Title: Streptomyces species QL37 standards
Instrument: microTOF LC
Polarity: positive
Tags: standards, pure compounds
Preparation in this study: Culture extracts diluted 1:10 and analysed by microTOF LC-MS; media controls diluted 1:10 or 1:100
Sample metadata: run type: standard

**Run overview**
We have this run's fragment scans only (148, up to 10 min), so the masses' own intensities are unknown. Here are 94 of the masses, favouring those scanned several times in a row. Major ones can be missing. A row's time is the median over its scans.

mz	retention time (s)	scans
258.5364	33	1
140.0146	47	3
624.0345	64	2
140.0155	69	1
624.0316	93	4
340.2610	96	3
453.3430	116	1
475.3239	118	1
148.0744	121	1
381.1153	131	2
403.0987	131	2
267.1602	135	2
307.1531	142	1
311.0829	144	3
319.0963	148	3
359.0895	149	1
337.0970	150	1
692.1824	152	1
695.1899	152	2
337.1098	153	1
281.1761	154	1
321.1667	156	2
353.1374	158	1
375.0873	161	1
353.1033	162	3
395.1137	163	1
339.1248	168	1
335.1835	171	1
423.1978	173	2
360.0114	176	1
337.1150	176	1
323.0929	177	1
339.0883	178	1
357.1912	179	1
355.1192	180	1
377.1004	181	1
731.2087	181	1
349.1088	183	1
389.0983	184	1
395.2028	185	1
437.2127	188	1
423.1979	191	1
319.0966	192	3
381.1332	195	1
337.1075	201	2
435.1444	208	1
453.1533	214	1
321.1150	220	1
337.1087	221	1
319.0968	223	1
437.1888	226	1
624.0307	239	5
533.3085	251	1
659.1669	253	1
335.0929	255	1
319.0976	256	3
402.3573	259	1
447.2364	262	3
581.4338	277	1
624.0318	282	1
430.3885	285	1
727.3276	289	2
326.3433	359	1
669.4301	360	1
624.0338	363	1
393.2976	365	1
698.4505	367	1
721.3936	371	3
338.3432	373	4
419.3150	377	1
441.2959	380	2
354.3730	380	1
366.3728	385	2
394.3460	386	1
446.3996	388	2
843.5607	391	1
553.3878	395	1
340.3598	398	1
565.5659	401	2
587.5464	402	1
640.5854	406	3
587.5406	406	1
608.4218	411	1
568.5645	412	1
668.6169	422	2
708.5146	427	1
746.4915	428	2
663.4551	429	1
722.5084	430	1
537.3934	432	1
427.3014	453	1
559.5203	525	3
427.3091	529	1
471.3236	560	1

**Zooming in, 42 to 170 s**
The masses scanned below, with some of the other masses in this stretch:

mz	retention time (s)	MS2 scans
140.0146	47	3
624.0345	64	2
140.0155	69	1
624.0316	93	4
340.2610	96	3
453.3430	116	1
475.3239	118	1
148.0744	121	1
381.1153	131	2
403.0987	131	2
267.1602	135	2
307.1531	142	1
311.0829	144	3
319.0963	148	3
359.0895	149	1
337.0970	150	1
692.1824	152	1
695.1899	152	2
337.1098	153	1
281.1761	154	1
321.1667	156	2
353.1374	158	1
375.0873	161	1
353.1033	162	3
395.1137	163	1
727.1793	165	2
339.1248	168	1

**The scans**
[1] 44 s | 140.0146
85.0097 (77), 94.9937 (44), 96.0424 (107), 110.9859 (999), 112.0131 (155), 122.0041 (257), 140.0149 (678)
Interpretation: Precursor loses H2O to 122.0041. Ranked ion formulas (unconfirmed): C4H7NNaOS+, score 0.12. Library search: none.

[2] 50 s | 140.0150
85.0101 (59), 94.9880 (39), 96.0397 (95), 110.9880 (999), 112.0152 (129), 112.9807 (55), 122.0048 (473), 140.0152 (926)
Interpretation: Precursor loses H2O to 122.0048. Ranked ion formulas (unconfirmed): C4H7NNaOS+, score 0.10. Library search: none.

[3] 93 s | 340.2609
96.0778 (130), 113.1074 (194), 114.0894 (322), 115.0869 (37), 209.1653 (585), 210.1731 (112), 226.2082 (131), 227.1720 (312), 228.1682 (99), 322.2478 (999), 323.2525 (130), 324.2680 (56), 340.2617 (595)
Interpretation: Likely O=C1CCCCCNC(=O)CCCCCNC(=O)CCCCCN1 (C18H33N3O3, [M+H]+). Estimated probability 0.73.
Possible structures for C18H33N3O3 [M+H]+ (probability):
O=C1CCCCCNC(=O)CCCCCNC(=O)CCCCCN1, p=73%
not listed, p=27%
Peak assignments:
113.1074: C6H13N2+
114.0894: C6H12NO+
209.1653: C12H21N2O+ (loss of C6H13NO2)
228.1682: C11H22N3O2+ (loss of C7H12O)
322.2478: C18H32N3O2+ (loss of H2O)
340.2617: C18H34N3O3+ (precursor)

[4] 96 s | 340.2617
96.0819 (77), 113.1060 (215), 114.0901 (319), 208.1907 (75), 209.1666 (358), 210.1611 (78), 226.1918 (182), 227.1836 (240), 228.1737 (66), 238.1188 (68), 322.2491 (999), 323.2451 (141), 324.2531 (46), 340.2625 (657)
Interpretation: Likely O=C1CCCCCNC(=O)CCCCCNC(=O)CCCCCN1 (C18H33N3O3, [M+H]+). Estimated probability 0.71. Likely class: Lactams.
Possible structures for C18H33N3O3 [M+H]+ (probability):
O=C1CCCCCNC(=O)CCCCCNC(=O)CCCCCN1, p=71%
not listed, p=29%
Peak assignments:
96.0819: C6H10N+
113.1060: C6H13N2+
114.0901: C6H12NO+
209.1666: C12H21N2O+ (loss of C6H13NO2)
210.1611: C11H20N3O+ (loss of C7H14O2)
226.1918: C12H24N3O+ (loss of C6H10O2)
228.1737: C16H22N+
322.2491: C18H32N3O2+ (loss of H2O)
340.2625: C18H34N3O3+ (precursor)

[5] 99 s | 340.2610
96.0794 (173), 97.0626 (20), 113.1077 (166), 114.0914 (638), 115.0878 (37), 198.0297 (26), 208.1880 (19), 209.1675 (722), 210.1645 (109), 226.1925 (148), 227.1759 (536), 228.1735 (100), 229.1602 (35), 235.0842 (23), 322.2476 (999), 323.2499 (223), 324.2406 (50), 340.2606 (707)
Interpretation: Likely O=C1CCCCCNC(=O)CCCCCNC(=O)CCCCCN1 (C18H33N3O3, [M+H]+). Estimated probability 0.73.
Possible structures for C18H33N3O3 [M+H]+ (probability):
O=C1CCCCCNC(=O)CCCCCNC(=O)CCCCCN1, p=73%
not listed, p=27%
Peak assignments:
96.0794: C6H10N+
113.1077: C6H13N2+
114.0914: C6H12NO+
226.1925: C12H24N3O+ (loss of C6H10O2)
227.1759: C12H23N2O2+ (loss of C6H11NO)
228.1735: C16H22N+
322.2476: C18H32N3O2+ (loss of H2O)
340.2606: C18H34N3O3+ (precursor)

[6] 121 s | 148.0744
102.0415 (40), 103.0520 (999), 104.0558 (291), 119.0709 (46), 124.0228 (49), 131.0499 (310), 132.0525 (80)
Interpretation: The ion is C9H10NO+. Some main peaks are unassigned, so the spectrum may be mixed.

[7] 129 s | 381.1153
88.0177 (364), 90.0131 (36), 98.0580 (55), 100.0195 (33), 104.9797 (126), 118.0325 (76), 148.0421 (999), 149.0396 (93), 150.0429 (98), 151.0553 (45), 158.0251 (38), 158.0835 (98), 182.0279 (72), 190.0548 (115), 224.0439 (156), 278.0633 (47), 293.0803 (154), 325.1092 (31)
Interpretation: Formula: undetermined. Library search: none.

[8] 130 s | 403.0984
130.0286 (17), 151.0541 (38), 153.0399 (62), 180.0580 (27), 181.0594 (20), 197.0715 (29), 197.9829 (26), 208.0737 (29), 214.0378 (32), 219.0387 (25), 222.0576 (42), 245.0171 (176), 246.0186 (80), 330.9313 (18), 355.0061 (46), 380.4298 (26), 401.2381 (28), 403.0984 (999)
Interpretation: Ranked ion formulas (unconfirmed): C19H19N2O6S+, score 0.11. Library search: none.

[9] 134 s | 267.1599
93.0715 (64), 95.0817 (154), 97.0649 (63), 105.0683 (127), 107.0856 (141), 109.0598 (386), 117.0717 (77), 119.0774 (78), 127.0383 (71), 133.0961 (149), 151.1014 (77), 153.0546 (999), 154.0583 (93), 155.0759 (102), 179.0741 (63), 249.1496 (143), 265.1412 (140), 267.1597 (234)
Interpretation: Tentative composition C15H23O4+. Estimated probability 0.75.
Possible structures for C15H22O4 [M+H]+ (probability):
Sambucinol, CC1=CC23OC4C(O)CC(C)(C4(CO)O2)C3(C)CC1, p=13%
not listed, p=87%
Peak assignments:
93.0715: C7H9+ (loss of C8H14O4)
97.0649: C6H9O+ (loss of C9H14O3)
105.0683: C8H9+ (loss of C7H14O4)
107.0856: C8H11+ (loss of C7H12O4)
117.0717: C9H9+ (loss of C6H14O4)
127.0383: C6H7O3+ (loss of C9H16O)
153.0546: C8H9O3+ (loss of C7H14O)
249.1496: C15H21O3+ (loss of H2O)
267.1597: C15H23O4+ (precursor)

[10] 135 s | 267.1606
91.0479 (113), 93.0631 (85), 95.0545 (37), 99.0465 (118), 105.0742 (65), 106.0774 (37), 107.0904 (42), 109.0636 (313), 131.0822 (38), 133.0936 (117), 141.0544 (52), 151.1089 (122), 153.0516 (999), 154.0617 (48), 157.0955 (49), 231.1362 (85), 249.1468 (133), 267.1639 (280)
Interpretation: Tentative composition C15H23O4+. A better scan would help confirm this. Some main peaks are unassigned, so the spectrum may be mixed.

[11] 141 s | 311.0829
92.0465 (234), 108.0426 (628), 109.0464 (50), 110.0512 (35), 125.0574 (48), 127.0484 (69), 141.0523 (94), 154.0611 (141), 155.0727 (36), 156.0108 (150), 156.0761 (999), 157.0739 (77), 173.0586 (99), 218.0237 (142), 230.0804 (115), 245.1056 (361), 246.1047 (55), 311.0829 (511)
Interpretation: [M+H]+, C12H14N4O4S, COc1cc(NS(=O)(=O)c2ccc(N)cc2)nc(OC)n1, Sulfadimethoxine [level 2] Could also be Sulfadoxine (COc1ncnc(NS(=O)(=O)c2ccc(N)cc2)c1OC).
Peak assignments:
125.0574: C2H9N2O4+ (loss of C10H6N2S)
127.0484: C5H7N2O2+ (loss of C7H8N2O2S)
154.0611: C6H8N3O2+ (loss of C6H7NO2S)
156.0108: C6H6NO2S+ (loss of C6H9N3O2)
156.0761: C6H10N3O2+ (loss of C6H5NO2S)
218.0237: C6H8N3O4S+ (loss of C6H7N)
245.1056: C12H13N4O2+ (loss of H2O2S)
311.0829: C12H15N4O4S+ (precursor)

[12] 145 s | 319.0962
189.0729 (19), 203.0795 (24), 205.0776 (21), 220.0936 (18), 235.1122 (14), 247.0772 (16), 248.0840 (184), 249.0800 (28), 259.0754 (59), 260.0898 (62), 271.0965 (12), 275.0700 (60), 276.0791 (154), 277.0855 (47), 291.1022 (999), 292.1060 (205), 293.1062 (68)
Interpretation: The ion is C20H15O4+. Estimated probability 0.98.
Peak assignments:
259.0754: C18H11O2+ (loss of C2H4O2)
275.0700: C18H11O3+ (loss of C2H4O)
277.0855: C18H13O3+ (loss of C2H2O)
291.1022: C19H15O3+ (loss of CO)

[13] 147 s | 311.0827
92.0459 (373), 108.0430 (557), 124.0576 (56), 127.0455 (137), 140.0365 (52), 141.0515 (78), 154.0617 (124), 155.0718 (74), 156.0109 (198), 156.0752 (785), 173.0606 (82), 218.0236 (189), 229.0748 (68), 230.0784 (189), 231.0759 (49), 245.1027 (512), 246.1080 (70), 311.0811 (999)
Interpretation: Tentative: Sulfadimethoxine (C12H14N4O4S, [M+H]+), COc1cc(NS(=O)(=O)c2ccc(N)cc2)nc(OC)n1, or a close isomer.
Peak assignments:
154.0617: C6H8N3O2+ (loss of C6H7NO2S)
155.0718: C8H11O3+ (loss of C4H4N4OS)
156.0109: C6H6NO2S+ (loss of C6H9N3O2)
156.0752: C6H10N3O2+ (loss of C6H5NO2S)
218.0236: C6H8N3O4S+ (loss of C6H7N)
245.1027: C12H13N4O2+ (loss of H2O2S)
311.0811: C12H15N4O4S+ (precursor)

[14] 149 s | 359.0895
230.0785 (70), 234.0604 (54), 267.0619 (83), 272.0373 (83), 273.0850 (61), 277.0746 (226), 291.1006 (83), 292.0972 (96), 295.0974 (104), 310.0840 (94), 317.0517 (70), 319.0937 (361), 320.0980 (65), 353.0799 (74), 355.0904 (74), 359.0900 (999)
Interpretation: Tentative composition C20H16NaO5+. Another ion of the same compound would help confirm this.

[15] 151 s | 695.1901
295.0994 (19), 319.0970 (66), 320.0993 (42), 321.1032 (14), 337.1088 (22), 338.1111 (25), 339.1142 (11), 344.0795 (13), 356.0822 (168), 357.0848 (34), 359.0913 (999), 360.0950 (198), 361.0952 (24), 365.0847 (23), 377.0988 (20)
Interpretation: Likely COc1cccc2c1C(=O)c1ccc3c(c1C2=O)C(=O)CC(C)(O)C3 (C20H16O5, [2M+Na]+). Another ion of the same compound would help confirm this. Estimated probability 0.75.

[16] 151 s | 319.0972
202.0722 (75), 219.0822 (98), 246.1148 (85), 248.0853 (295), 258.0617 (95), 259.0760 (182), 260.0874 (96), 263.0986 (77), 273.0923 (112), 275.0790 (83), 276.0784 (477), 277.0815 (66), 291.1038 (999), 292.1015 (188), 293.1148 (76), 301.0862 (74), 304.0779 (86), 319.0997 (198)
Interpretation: Elutes with scan 15, and the two masses fit one molecule, C20H16O5, as [2M+Na]+ there and [M+H-H2O]+ here. So this ion is probably C20H15O4+.
Peak assignments:
219.0822: C16H11O+ (loss of C4H4O3)
259.0760: C18H11O2+ (loss of C2H4O2)
273.0923: C19H13O2+ (loss of CH2O2)
291.1038: C19H15O3+ (loss of CO)
301.0862: C20H13O3+ (loss of H2O)
319.0997: C20H15O4+ (precursor)

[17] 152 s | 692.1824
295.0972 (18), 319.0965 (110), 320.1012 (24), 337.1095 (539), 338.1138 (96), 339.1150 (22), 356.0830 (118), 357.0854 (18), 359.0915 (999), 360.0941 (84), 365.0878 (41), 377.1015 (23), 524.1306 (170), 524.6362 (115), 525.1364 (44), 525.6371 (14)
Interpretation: Ranked ion formulas (unconfirmed): C31H34NO17+, score 0.18. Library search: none.

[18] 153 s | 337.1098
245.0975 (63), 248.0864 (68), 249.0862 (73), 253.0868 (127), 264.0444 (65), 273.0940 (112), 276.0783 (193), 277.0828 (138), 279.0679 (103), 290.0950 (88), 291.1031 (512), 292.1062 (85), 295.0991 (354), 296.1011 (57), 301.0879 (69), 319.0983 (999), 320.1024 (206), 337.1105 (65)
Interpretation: Elutes with scan 15, and the two masses fit one molecule, C20H16O5, as [2M+Na]+ there and [M+H]+ here. From this scan alone: 3-hydroxy-8-methoxy-3-methyl-2,4-dihydrobenzo[a]anthracene-1,7,12-trione, C20H16O5, [M+H]+, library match (level 2). SMILES COc1cccc2c1C(=O)c1ccc3c(c1C2=O)C(=O)CC(C)(O)C3.
Peak assignments:
245.0975: C18H13O+ (loss of C2H4O4)
253.0868: C16H13O3+ (loss of C4H4O2)
273.0940: C19H13O2+ (loss of CH2O2 + H2O)
277.0828: C18H13O3+ (loss of C2H4O2)
279.0679: C17H11O4+ (loss of C3H6O)
291.1031: C19H15O3+ (loss of CH2O2)
295.0991: C18H15O4+ (loss of C2H2O)
301.0879: C20H13O3+ (loss of 2 H2O)
319.0983: C20H15O4+ (loss of H2O)
337.1105: C20H17O5+ (precursor)

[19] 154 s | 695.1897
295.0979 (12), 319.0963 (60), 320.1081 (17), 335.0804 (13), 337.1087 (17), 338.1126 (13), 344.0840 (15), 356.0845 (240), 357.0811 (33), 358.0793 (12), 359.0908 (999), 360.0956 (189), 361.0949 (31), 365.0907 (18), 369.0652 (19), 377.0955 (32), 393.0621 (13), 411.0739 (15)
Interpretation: Likely COc1cccc2c1C(=O)c1ccc3c(c1C2=O)C(=O)CC(C)(O)C3 (C20H16O5, [2M+Na]+). Estimated probability 0.77. Likely class: Angucyclines. Another ion of the same compound would help confirm this.

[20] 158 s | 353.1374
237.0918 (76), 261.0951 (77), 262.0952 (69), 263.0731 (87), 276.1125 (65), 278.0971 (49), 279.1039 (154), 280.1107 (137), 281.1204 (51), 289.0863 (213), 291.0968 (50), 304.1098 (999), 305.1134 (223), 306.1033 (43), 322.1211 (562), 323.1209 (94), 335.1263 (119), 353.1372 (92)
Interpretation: Tentative composition C21H21O5+. Estimated probability 0.72.
Peak assignments:
237.0918: C16H13O2+ (loss of C5H8O3)
263.0731: C17H11O3+ (loss of C4H10O2)
279.1039: C18H15O3+ (loss of C3H6O2)
281.1204: C18H17O3+ (loss of C3H4O2)
289.0863: C19H13O3+
335.1263: C21H19O4+ (loss of H2O)
353.1372: C21H21O5+ (precursor)

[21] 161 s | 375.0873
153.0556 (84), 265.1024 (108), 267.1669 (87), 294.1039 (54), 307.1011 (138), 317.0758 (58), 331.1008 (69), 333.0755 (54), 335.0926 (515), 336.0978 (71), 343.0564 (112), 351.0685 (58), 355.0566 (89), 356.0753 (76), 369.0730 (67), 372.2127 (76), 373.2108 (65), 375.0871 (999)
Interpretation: The ion is C20H16NaO6+. Another ion of the same compound would help confirm this.

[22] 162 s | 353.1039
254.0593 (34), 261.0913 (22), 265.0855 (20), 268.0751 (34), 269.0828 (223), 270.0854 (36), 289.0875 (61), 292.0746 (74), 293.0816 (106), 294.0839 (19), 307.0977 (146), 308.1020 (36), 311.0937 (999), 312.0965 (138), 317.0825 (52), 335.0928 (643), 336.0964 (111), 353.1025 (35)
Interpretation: [M+H]+, C20H16O6, O=C1CC(C)(O)Cc2cc(O)c3c(c21)C(=O)c1cccc(OC)c1C3=O, 3,6-dihydroxy-8-methoxy-3-methyl-2,4-dihydrobenzo[a]anthracene-1,7,12-trione [level 2].
Peak assignments:
261.0913: C18H13O2+ (loss of C2H4O4)
265.0855: C17H13O3+ (loss of C3H4O3)
269.0828: C16H13O4+ (loss of C4H4O2)
289.0875: C19H13O3+ (loss of CH2O2 + H2O)
293.0816: C18H13O4+ (loss of C2H4O2)
307.0977: C19H15O4+ (loss of CH2O2)
311.0937: C18H15O5+ (loss of C2H2O)
317.0825: C20H13O4+ (loss of 2 H2O)
335.0928: C20H15O5+ (loss of H2O)
353.1025: C20H17O6+ (precursor)

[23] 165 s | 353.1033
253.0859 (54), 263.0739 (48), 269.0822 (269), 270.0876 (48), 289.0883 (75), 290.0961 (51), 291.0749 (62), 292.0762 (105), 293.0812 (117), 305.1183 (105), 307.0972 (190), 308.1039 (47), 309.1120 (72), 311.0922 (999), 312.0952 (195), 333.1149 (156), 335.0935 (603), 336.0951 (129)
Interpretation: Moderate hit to 3,6-dihydroxy-8-methoxy-3-methyl-2,4-dihydrobenzo[a]anthracene-1,7,12-trione, COc1cccc2c1C(=O)c1c(O)cc3c(c1C2=O)C(=O)CC(C)(O)C3; C20H16O6 as [M+H]+. The formula is firmer than the structure.
Peak assignments:
269.0822: C16H13O4+ (loss of C4H4O2)
289.0883: C19H13O3+ (loss of CH2O2 + H2O)
293.0812: C18H13O4+ (loss of C2H4O2)
307.0972: C19H15O4+ (loss of CH2O2)
311.0922: C18H15O5+ (loss of C2H2O)
335.0935: C20H15O5+ (loss of H2O)

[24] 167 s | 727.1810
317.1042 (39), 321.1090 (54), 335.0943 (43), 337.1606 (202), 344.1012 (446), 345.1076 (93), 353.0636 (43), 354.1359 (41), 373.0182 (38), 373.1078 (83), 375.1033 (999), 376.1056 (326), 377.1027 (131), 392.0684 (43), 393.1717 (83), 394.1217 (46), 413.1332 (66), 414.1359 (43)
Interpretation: Likely COc1cccc2c1C(=O)c1c(O)cc3c(c1C2=O)C(=O)CC(C)(O)C3 or a close isomer (C20H16O6, [2M+Na]+). Estimated probability 0.84. Likely class: Angucyclines. Another ion of the same compound would help confirm this.
Peak assignments:
345.1076: C20H18NaO4+

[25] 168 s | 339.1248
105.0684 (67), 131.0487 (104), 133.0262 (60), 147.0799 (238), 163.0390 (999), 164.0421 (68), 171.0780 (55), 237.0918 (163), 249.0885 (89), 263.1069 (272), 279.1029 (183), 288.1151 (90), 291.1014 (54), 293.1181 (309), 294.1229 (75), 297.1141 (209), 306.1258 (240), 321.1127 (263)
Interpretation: Likely formula C20H18O5 ([M+H]+, ion C20H19O5+). Estimated probability 0.84.
Possible structures for C20H18O5 [M+H]+ (probability):
Glyceollin I, CC1(C)C=Cc2c(ccc3c2OCC2(O)c4ccc(O)cc4OC32)O1, p=14%
CC1C(=O)c2ccc3c(c2C(O)(c2ccc4c(c2)OCO4)C1C)CO3, p=5%
not listed, p=81%
Peak assignments:
105.0684: C8H9+
131.0487: C9H7O+
147.0799: C10H11O+ (loss of C10H8O4)
163.0390: C9H7O3+ (loss of C11H12O2)
237.0918: C16H13O2+ (loss of C4H6O3)
249.0885: C17H13O2+ (loss of C3H6O3)
263.1069: C18H15O2+ (loss of C2H4O3)
279.1029: C18H15O3+ (loss of C2H4O2)
291.1014: C19H15O3+ (loss of CH4O2)
293.1181: C19H17O3+ (loss of CH2O2)
297.1141: C18H17O4+ (loss of C2H2O)
321.1127: C20H17O4+ (loss of H2O)

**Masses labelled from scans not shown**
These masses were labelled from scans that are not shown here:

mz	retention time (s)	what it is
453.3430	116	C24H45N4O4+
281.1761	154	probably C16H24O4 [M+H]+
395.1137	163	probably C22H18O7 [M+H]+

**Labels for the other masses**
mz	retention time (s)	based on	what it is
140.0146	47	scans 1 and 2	unlabelled
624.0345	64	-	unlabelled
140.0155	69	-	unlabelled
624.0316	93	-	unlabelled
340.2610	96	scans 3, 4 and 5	likely O=C1CCCCCNC(=O)CCCCCNC(=O)CCCCCN1, C18H33N3O3 [M+H]+, usually a lab contaminant
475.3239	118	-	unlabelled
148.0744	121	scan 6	probably C9H10NO+ (the spectrum may be mixed)
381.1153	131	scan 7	unlabelled
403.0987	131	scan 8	unlabelled
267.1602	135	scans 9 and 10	tentatively C15H23O4+
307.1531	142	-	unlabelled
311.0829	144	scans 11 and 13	putatively Sulfadimethoxine or an isomer, C12H14N4O4S [M+H]+, often an added standard
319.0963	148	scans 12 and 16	C20H15O4+
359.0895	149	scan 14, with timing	probably [M+Na]+ of the molecule that gives 337.1098 (C20H16O5)
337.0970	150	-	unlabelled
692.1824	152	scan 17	unlabelled
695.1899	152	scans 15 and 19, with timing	likely COc1cccc2c1C(=O)c1ccc3c(c1C2=O)C(=O)CC(C)(O)C3, C20H16O5 [2M+Na]+, though it may just be [2M+Na]+ of the molecule that gives 337.1098 (C20H16O5)
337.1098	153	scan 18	putatively 3-hydroxy-8-methoxy-3-methyl-2,4-dihydrobenzo[a]anthracene-1,7,12-trione, C20H16O5 [M+H]+
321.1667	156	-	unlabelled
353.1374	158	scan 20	tentatively C21H21O5+
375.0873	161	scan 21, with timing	probably [M+Na]+ of the molecule that gives 353.1033 (C20H16O6)
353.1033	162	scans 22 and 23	putatively 3,6-dihydroxy-8-methoxy-3-methyl-2,4-dihydrobenzo[a]anthracene-1,7,12-trione, C20H16O6 [M+H]+
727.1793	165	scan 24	likely COc1cccc2c1C(=O)c1c(O)cc3c(c1C2=O)C(=O)CC(C)(O)C3 or an isomer, C20H16O6 [2M+Na]+
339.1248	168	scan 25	probably C20H18O5 [M+H]+

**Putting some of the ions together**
- At 153 s, 2 masses probably come from one molecule, putatively 3-hydroxy-8-methoxy-3-methyl-2,4-dihydrobenzo[a]anthracene-1,7,12-trione (C20H16O5): 337.1098 [M+H]+ and 359.0895 [M+Na]+.
- At 162 s, 2 masses probably come from one molecule, putatively 3,6-dihydroxy-8-methoxy-3-methyl-2,4-dihydrobenzo[a]anthracene-1,7,12-trione (C20H16O6): 353.1033 [M+H]+ and 375.0873 [M+Na]+.